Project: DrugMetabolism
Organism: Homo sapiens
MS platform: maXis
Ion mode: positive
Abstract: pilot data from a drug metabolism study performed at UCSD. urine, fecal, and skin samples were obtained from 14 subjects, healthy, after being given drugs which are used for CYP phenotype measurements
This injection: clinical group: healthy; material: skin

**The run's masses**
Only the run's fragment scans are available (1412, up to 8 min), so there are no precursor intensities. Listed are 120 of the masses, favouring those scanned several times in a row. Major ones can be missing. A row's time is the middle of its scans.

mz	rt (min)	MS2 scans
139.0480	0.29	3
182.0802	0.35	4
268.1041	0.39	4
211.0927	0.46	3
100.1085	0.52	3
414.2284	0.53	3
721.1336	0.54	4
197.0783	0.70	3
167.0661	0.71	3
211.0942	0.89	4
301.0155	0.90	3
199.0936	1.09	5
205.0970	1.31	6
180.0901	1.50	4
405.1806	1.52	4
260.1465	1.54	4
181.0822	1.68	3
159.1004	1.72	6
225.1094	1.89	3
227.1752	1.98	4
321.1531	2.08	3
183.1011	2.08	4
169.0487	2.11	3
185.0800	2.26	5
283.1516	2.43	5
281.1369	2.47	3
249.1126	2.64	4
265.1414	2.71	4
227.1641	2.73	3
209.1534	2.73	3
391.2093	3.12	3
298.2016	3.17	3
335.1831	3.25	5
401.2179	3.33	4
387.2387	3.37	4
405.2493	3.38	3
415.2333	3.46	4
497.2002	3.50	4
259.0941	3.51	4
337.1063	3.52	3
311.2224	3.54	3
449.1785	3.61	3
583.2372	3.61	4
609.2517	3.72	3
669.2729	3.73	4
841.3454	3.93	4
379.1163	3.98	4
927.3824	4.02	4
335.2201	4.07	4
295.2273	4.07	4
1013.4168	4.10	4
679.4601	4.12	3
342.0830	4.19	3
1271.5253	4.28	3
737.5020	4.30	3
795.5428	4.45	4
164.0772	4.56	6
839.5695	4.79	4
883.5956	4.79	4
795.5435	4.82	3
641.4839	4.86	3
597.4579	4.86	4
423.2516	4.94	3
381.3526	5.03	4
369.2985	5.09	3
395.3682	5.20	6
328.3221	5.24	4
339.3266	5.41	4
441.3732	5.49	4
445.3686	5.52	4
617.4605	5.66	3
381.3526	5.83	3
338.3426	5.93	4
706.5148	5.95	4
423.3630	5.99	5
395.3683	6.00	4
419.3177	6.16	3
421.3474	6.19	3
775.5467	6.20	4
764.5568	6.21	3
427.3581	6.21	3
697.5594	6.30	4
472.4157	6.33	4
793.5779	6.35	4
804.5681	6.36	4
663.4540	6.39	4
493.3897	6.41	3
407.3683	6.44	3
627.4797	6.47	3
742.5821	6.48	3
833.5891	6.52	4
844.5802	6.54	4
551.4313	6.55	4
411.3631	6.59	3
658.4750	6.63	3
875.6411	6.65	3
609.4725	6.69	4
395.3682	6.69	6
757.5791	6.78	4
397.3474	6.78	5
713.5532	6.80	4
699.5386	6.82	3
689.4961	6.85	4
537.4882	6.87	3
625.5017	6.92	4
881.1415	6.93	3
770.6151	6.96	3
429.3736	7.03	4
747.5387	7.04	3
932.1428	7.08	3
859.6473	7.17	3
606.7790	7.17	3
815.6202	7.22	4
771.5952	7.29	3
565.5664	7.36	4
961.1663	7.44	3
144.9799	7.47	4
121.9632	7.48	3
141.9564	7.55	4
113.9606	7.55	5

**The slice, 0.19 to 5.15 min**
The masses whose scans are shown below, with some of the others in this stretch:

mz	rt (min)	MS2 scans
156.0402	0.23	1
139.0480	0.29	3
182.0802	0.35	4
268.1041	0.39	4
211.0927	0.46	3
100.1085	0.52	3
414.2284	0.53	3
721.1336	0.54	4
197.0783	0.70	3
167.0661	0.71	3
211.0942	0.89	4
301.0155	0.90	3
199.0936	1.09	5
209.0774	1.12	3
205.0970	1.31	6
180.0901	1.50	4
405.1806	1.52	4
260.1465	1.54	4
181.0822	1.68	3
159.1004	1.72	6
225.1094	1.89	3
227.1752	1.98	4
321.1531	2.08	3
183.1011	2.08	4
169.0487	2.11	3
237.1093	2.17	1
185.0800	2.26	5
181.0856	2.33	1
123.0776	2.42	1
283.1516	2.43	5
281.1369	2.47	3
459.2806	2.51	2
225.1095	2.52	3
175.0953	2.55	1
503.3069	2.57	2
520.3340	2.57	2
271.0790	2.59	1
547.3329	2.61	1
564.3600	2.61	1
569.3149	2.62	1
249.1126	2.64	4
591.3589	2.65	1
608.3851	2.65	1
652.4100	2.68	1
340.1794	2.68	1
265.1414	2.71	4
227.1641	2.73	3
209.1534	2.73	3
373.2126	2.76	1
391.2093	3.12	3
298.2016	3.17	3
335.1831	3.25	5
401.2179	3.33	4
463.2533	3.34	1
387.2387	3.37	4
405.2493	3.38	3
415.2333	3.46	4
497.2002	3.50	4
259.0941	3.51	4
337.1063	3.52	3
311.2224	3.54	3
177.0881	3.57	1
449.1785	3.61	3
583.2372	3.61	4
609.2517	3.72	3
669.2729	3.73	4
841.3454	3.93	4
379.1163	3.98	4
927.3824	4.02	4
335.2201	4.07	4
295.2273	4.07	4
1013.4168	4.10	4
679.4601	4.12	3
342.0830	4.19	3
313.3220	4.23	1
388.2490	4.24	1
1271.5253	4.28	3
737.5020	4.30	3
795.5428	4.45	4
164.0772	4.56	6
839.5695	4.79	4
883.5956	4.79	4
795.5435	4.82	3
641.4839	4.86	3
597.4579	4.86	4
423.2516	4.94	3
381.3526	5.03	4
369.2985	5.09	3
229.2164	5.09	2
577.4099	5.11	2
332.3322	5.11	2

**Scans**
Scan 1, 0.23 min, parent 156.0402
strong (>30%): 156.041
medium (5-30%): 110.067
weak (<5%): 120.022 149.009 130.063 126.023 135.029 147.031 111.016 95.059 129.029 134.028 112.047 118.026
Neutral losses: HCN to 129.029.

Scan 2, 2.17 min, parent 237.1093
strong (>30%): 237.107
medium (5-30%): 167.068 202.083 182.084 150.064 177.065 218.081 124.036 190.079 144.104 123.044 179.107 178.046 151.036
Best ion formula, uncertain: C11H18NaO4+. This spectrum alone may not be enough to confirm it.

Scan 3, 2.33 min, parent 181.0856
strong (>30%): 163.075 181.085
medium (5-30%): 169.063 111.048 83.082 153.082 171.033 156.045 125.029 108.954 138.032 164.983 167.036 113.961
Ion C10H13O3+, likely [M+H]+ of C10H12O3; structure open. Estimated probability 0.90.
Peak formulas, by exact mass: 163.075 C10H11O2+ loss of H2O | 181.085 precursor

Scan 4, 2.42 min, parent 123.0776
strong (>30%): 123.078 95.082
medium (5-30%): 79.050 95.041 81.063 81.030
Neutral losses: CO to 95.082, C3H6 to 81.030.

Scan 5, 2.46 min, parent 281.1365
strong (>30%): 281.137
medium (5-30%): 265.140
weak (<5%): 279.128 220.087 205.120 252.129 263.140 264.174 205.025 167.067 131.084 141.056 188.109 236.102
Best ion formula, uncertain: C15H21O5+. A better scan would help confirm this.

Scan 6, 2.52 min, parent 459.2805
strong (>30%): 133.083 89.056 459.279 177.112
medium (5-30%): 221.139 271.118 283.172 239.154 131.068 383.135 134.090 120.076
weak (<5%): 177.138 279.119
The ion is C20H43O11+. A better scan would help confirm this. Much of the strong signal is not assigned to this ion.

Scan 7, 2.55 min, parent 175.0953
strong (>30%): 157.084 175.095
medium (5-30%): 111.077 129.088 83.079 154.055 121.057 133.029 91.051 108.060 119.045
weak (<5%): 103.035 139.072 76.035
Ion C8H15O4+, likely [M+H]+ of C8H14O4; structure open. A better scan would help confirm this. Estimated probability 0.88.
Ranked candidates for C8H14O4 [M+H]+: Suberic acid, O=C(O)CCCCCCC(=O)O (0.27) | other (0.73)
Peak formulas, by exact mass: 157.084 C8H13O3+ loss of H2O | 175.095 precursor

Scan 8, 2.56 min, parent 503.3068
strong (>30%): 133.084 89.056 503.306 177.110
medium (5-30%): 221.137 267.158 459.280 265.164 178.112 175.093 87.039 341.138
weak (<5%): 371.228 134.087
Best structure, with high confidence: undecaethylene glycol, OCCOCCOCCOCCOCCOCCOCCOCCOCCOCCOCCO (C22H46O12, [M+H]+). Estimated probability 0.94.
Ranked candidates for C22H46O12 [M+H]+: undecaethylene glycol, OCCOCCOCCOCCOCCOCCOCCOCCOCCOCCOCCO (0.94) | other (0.06)
Peak formulas, by exact mass: 133.084 C6H13O3+ from *CCOCCOCCO | 177.110 C8H17O4+ from *CCOCCOCCOCCO | 221.137 C10H21O5+ from *CCOCCOCCOCCOCCO | 265.164 C12H25O6+ from *CCOCCOCCOCCOCCOCCO | 267.158 C15H23O4+ | 371.228 C16H35O9+ from *OCCOCCOCCOCCOCCOCCOCCOCCO | 459.280 C20H43O11+ loss of C2H4O | 503.306 precursor

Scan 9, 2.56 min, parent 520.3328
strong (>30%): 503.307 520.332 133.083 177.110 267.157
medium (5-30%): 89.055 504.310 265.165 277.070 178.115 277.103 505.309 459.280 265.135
Comes out with scan 8, and together they fit one molecule, C22H46O12, as [M+H]+ there and [M+NH4]+ here. Likely undecaethylene glycol, OCCOCCOCCOCCOCCOCCOCCOCCOCCOCCOCCO (C22H46O12, [M+NH4]+). Estimated probability 0.82. Likely class: Organooxygen compounds.
Ranked candidates for C22H46O12 [M+NH4]+: undecaethylene glycol, OCCOCCOCCOCCOCCOCCOCCOCCOCCOCCOCCO (0.82) | other (0.18)
Peak formulas, by exact mass: 177.110 C8H17O4+ from *CCOCCOCCOCCO | 265.165 C12H25O6+ from *CCOCCOCCOCCOCCOCCO | 267.157 C15H23O4+ | 277.103 C15H17O5+ | 459.280 C20H43O11+ from *OCCOCCOCCOCCOCCOCCOCCOCCOCCOCCO | 503.307 C22H47O12+ loss of NH3 | 520.332 precursor

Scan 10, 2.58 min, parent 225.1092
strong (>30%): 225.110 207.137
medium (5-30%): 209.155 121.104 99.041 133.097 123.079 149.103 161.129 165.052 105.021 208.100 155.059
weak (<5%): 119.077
Best ion formula, uncertain: C10H18NaO4+. This ion alone may not settle the call.

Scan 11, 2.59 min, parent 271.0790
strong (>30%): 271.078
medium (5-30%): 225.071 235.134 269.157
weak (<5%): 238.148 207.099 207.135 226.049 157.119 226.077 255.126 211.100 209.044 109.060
The ion is C10H16NaO7+. A better scan would help confirm this.

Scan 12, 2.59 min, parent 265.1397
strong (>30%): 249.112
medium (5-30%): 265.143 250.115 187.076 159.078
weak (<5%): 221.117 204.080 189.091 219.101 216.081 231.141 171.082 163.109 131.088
Best ion formula, uncertain: C13H22NaO4+. This ion alone may not settle the call.

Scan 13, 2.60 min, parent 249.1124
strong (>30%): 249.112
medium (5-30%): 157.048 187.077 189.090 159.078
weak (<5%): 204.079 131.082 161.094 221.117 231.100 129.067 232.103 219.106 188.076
The ion is C14H17O4+. A better scan would help confirm this. Estimated probability 0.97.
Peak formulas, by exact mass: 157.048 C7H9O4+ loss of C7H8 | 161.094 C11H13O+ loss of C3H4O3 | 189.090 C12H13O2+ loss of C2H4O2 | 221.117 C13H17O3+ loss of CO | 231.100 C14H15O3+ loss of H2O | 249.112 precursor

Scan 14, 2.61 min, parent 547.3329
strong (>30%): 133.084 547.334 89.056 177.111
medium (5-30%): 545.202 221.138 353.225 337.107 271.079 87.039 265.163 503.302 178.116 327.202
Tentatively dodecaethylene glycol, OCCOCCOCCOCCOCCOCCOCCOCCOCCOCCOCCOCCO (C24H50O13, [M+H]+). A better scan would help confirm this. Estimated probability 0.63.
Ranked candidates for C24H50O13 [M+H]+: dodecaethylene glycol, OCCOCCOCCOCCOCCOCCOCCOCCOCCOCCOCCOCCO (0.63) | other (0.37)
Peak formulas, by exact mass: 133.084 C6H13O3+ | 177.111 C8H17O4+ | 221.138 C10H21O5+ | 265.163 C12H25O6+ | 271.079 C12H15O7+ | 327.202 C14H31O8+ | 503.302 C22H47O12+ loss of C2H4O | 547.334 precursor

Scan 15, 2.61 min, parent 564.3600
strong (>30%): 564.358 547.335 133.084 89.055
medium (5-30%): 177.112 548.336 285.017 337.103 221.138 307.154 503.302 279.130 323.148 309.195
Appears at about the same time as scan 14, and together they fit one molecule, C24H50O13, as [M+H]+ there and [M+NH4]+ here. Likely dodecaethylene glycol, OCCOCCOCCOCCOCCOCCOCCOCCOCCOCCOCCOCCO (C24H50O13, [M+NH4]+). Estimated probability 0.80.
Ranked candidates for C24H50O13 [M+NH4]+: dodecaethylene glycol, OCCOCCOCCOCCOCCOCCOCCOCCOCCOCCOCCOCCO (0.80) | other (0.20)
Peak formulas, by exact mass: 133.084 C6H13O3+ from *CCOCCOCCO | 177.112 C8H17O4+ from *CCOCCOCCOCCO | 221.138 C10H21O5+ from *CCOCCOCCOCCOCCO | 307.154 C17H23O5+ | 503.302 C22H47O12+ from *OCCOCCOCCOCCOCCOCCOCCOCCOCCOCCOCCO | 547.335 C24H51O13+ loss of NH3 | 564.358 precursor

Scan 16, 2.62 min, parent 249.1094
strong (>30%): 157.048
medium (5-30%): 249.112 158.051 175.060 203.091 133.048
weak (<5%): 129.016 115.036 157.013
The ion is C14H17O4+. A better scan would help confirm this. Estimated probability 0.92.
Peak formulas, by exact mass: 129.016 C5H5O4+ | 133.048 C5H9O4+ | 157.048 C7H9O4+ loss of C7H8 | 249.112 precursor

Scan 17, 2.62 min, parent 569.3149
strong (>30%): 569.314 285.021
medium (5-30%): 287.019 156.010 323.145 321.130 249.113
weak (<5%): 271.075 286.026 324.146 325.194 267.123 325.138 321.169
Elutes with scan 15, and the two masses fit one molecule, C24H50O13, as [M+NH4]+ there and [M+Na]+ here. So this ion is probably C24H50NaO13+.

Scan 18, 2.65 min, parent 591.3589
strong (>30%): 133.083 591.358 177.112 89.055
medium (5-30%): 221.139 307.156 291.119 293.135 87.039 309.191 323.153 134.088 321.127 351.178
The ion is C26H55O14+. A better scan would help confirm this.

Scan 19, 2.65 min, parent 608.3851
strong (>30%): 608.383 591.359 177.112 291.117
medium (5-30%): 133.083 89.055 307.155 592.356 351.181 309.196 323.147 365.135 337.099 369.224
The ion is C26H58NO14+. A better scan would help confirm this. Estimated probability 0.92.
Peak formulas, by exact mass: 177.112 C8H17O4+ | 307.155 C17H23O5+ | 323.147 C17H23O6+ | 337.099 C9H21O13+ | 591.359 C26H55O14+ loss of NH3 | 592.356 C25H54NO14+ loss of CH4 | 608.383 precursor

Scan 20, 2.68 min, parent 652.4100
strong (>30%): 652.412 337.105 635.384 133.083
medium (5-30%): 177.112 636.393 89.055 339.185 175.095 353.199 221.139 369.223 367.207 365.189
Best ion formula, uncertain: C28H62NO15+. A better scan would help confirm this.

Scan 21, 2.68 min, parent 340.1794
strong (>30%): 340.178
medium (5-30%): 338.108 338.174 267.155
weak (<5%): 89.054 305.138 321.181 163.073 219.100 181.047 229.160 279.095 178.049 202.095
No annotation.

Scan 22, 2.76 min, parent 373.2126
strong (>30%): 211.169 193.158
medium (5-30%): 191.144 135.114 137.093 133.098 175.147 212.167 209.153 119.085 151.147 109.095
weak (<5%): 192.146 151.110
Candidate ion formulas, none certain: C21H29N2O4+ 0.38.

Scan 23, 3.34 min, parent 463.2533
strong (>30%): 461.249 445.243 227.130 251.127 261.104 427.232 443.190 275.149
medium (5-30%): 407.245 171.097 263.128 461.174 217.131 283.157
Neutral losses: H2O to 445.243, 2 H2O to 427.232.

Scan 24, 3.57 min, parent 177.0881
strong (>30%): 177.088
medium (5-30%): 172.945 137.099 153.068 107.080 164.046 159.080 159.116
The ion is C9H14NaO2+. This ion alone may not settle the call.

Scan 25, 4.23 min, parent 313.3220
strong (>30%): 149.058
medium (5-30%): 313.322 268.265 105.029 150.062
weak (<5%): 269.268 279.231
Best ion formula, uncertain: C19H41N2O+. Much of the strong signal is not assigned to this ion.

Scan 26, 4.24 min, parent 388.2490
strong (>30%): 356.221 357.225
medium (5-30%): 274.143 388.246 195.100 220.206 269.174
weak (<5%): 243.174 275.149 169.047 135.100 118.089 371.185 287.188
Neutral losses: CH4O to 356.221. Candidate ion formulas, none certain: C23H34NO4+ 0.58. Assuming C23H34NO4+: fragments: 356.221 C22H30NO3+, 274.143 C16H20NO3+, 269.174 C15H25O4+, 243.174 C17H23O+, 220.206 C15H26N+, 195.100 C11H15O3+, 169.047 C8H9O4+.

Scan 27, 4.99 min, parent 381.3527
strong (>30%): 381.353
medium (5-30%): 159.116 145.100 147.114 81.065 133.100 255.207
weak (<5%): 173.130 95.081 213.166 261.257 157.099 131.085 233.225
Best ion formula, uncertain: C28H45+. Estimated probability 0.67.
Peak formulas, by exact mass: 131.085 C10H11+ | 133.100 C10H13+ | 145.100 C11H13+ | 157.099 C12H13+ | 159.116 C12H15+ | 173.130 C13H17+ | 233.225 C17H29+ | 255.207 C19H27+ | 261.257 C19H33+ | 381.353 precursor

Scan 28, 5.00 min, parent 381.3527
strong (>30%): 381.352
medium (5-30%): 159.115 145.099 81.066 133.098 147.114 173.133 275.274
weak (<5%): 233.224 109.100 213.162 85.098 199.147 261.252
Best ion formula, uncertain: C28H45+. Estimated probability 0.57.
Peak formulas, by exact mass: 109.100 C8H13+ | 145.099 C11H13+ | 159.115 C12H15+ | 173.133 C13H17+ | 199.147 C15H19+ | 213.162 C16H21+ | 233.224 C17H29+ | 275.274 C20H35+ | 381.352 precursor

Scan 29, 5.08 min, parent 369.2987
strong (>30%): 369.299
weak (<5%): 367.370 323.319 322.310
Best ion formula, uncertain: C22H41O4+. A better scan would help confirm this.

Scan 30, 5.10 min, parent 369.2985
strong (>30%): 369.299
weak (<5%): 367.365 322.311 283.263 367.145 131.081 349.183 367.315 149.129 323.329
Best ion formula, uncertain: C22H41O4+. A better scan would help confirm this.

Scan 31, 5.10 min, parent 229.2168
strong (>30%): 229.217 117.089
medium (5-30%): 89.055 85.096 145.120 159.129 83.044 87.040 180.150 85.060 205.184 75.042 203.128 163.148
Best ion formula, uncertain: C14H29O2+.

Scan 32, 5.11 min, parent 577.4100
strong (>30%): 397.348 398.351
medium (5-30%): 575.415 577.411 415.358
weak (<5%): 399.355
Best ion formula, uncertain: C34H57O7+. A better scan would help confirm this. Estimated probability 0.78.
Ranked candidates for C34H56O7 [M+H]+: CC1CCC2(CC3CC4C5CCC6CC(OC7OC(CO)C(O)C(O)C7O)CCC6(C)C5CCC4(C)C3C2C)OC1 (0.16) | CC(C)C(C)CCC(C)C1CCC2C3CC=C4CC(OC5OC(CO)C(O)C(O)C5O)CCC4(C)C3C(=O)CC12C (0.10) | other (0.74)
Peak formulas, by exact mass: 397.348 C28H45O+ | 415.358 C28H47O2+ | 577.411 precursor

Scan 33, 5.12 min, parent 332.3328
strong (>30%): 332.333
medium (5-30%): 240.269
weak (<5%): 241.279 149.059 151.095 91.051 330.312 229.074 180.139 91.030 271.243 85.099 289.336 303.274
Likely Benzyl-dimethyl-tetradecylammonium, CCCCCCCCCCCCCC[N+](C)(C)Cc1ccccc1 or a close isomer (C23H42N, [M]+). Estimated probability 0.88. Likely class: Benzene and substituted derivatives.
Ranked candidates: Benzyl-dimethyl-tetradecylammonium, CCCCCCCCCCCCCC[N+](C)(C)Cc1ccccc1 as [M]+ (0.39) | N-benzylhexadecan-1-amine, CCCCCCCCCCCCCCCCNCc1ccccc1 as [M+H]+ (0.04) | other (0.57)
Peak formulas, by exact mass: 85.099 C6H13+ | 240.269 C16H34N+ loss of C7H8 | 332.333 precursor

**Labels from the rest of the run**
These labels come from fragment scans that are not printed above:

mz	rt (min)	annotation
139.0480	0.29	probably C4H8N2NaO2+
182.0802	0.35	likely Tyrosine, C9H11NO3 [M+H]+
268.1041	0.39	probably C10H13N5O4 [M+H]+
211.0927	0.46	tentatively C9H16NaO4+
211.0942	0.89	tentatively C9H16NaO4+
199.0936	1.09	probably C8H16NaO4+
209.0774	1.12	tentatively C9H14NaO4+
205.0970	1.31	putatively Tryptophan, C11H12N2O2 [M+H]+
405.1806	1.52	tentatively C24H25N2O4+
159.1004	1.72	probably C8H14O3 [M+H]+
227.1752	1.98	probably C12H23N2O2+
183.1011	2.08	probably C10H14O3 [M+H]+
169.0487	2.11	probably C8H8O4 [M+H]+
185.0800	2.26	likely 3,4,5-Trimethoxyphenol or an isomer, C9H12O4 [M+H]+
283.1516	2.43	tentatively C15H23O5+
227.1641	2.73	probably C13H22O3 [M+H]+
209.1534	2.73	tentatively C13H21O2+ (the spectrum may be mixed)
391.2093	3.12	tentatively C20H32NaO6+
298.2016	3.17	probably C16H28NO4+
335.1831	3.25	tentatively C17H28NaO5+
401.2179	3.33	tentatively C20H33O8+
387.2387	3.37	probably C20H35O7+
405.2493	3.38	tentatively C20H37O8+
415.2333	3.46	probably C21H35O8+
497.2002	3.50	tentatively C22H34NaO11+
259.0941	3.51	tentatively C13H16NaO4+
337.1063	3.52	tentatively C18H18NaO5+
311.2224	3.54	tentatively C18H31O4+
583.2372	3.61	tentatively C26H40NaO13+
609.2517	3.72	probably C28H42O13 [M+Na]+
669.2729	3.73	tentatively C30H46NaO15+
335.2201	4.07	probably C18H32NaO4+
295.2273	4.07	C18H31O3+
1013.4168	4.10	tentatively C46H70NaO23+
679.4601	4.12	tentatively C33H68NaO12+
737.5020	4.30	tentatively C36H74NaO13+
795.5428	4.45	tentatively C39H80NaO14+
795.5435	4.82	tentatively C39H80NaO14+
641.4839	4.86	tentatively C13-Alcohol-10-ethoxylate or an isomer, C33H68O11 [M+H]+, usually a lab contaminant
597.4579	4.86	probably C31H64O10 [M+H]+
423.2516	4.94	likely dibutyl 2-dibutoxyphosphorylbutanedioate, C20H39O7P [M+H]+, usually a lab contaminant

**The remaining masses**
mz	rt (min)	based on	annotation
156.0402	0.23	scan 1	unknown
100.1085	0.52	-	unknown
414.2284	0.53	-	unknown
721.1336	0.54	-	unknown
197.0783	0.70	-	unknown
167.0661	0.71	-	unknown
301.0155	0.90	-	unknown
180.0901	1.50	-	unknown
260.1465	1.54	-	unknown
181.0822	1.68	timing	probably [M+Na]+ of the molecule that gives 159.1004 (C8H14O3)
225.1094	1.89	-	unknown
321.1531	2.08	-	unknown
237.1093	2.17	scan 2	tentatively C11H18NaO4+
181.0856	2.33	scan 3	probably C10H12O3 [M+H]+
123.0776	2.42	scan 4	unknown
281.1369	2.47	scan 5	tentatively C15H21O5+
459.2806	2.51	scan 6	probably C20H43O11+ (the spectrum may be mixed), in a PEG-type series, so probably a contaminant
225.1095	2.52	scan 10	tentatively C10H18NaO4+
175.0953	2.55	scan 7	probably C8H14O4 [M+H]+
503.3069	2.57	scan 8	undecaethylene glycol, C22H46O12 [M+H]+, usually a lab contaminant
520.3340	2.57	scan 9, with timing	probably [M+NH4]+ of the molecule that gives 503.3069 (undecaethylene glycol), usually a lab contaminant
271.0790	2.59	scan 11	probably C10H16NaO7+
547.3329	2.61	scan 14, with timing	probably [M+H]+ of the molecule that gives 564.3600 (likely dodecaethylene glycol), usually a lab contaminant
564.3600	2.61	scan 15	likely dodecaethylene glycol, C24H50O13 [M+NH4]+, usually a lab contaminant
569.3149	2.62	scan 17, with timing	probably [M+Na]+ of the molecule that gives 564.3600 (likely dodecaethylene glycol), usually a lab contaminant
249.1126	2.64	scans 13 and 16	probably C14H17O4+
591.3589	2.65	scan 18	probably C26H55O14+, in a PEG-type series, so probably a contaminant
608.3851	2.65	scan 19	probably C26H58NO14+
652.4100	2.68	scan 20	tentatively C28H62NO15+
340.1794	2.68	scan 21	unknown
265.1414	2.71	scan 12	tentatively C13H22NaO4+
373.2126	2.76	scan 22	unknown
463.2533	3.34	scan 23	unknown
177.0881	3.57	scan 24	probably C9H14NaO2+
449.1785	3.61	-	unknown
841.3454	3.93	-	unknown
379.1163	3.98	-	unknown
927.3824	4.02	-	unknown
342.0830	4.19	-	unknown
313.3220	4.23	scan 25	tentatively C19H41N2O+ (the spectrum may be mixed)
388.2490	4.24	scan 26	unknown
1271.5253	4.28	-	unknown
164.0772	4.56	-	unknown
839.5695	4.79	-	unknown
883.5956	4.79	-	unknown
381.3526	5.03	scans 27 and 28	tentatively C28H45+
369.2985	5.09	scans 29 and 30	tentatively C22H41O4+
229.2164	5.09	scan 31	tentatively C14H29O2+
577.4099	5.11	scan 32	tentatively C34H57O7+
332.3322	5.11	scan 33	likely Benzyl-dimethyl-tetradecylammonium or an isomer, C23H42N [M]+, usually a lab contaminant

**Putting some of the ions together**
- At 1.72 min, 2 masses probably come from one molecule, C8H14O3: 159.1004 [M+H]+ and 181.0822 [M+Na]+.
- At 2.57 min, 2 masses probably come from one molecule, undecaethylene glycol (C22H46O12), usually a lab contaminant: 503.3069 [M+H]+ and 520.3340 [M+NH4]+.
- At 2.61 min, 3 masses probably come from one molecule, likely dodecaethylene glycol (C24H50O13), usually a lab contaminant: 564.3600 [M+NH4]+, 547.3329 [M+H]+ and 569.3149 [M+Na]+.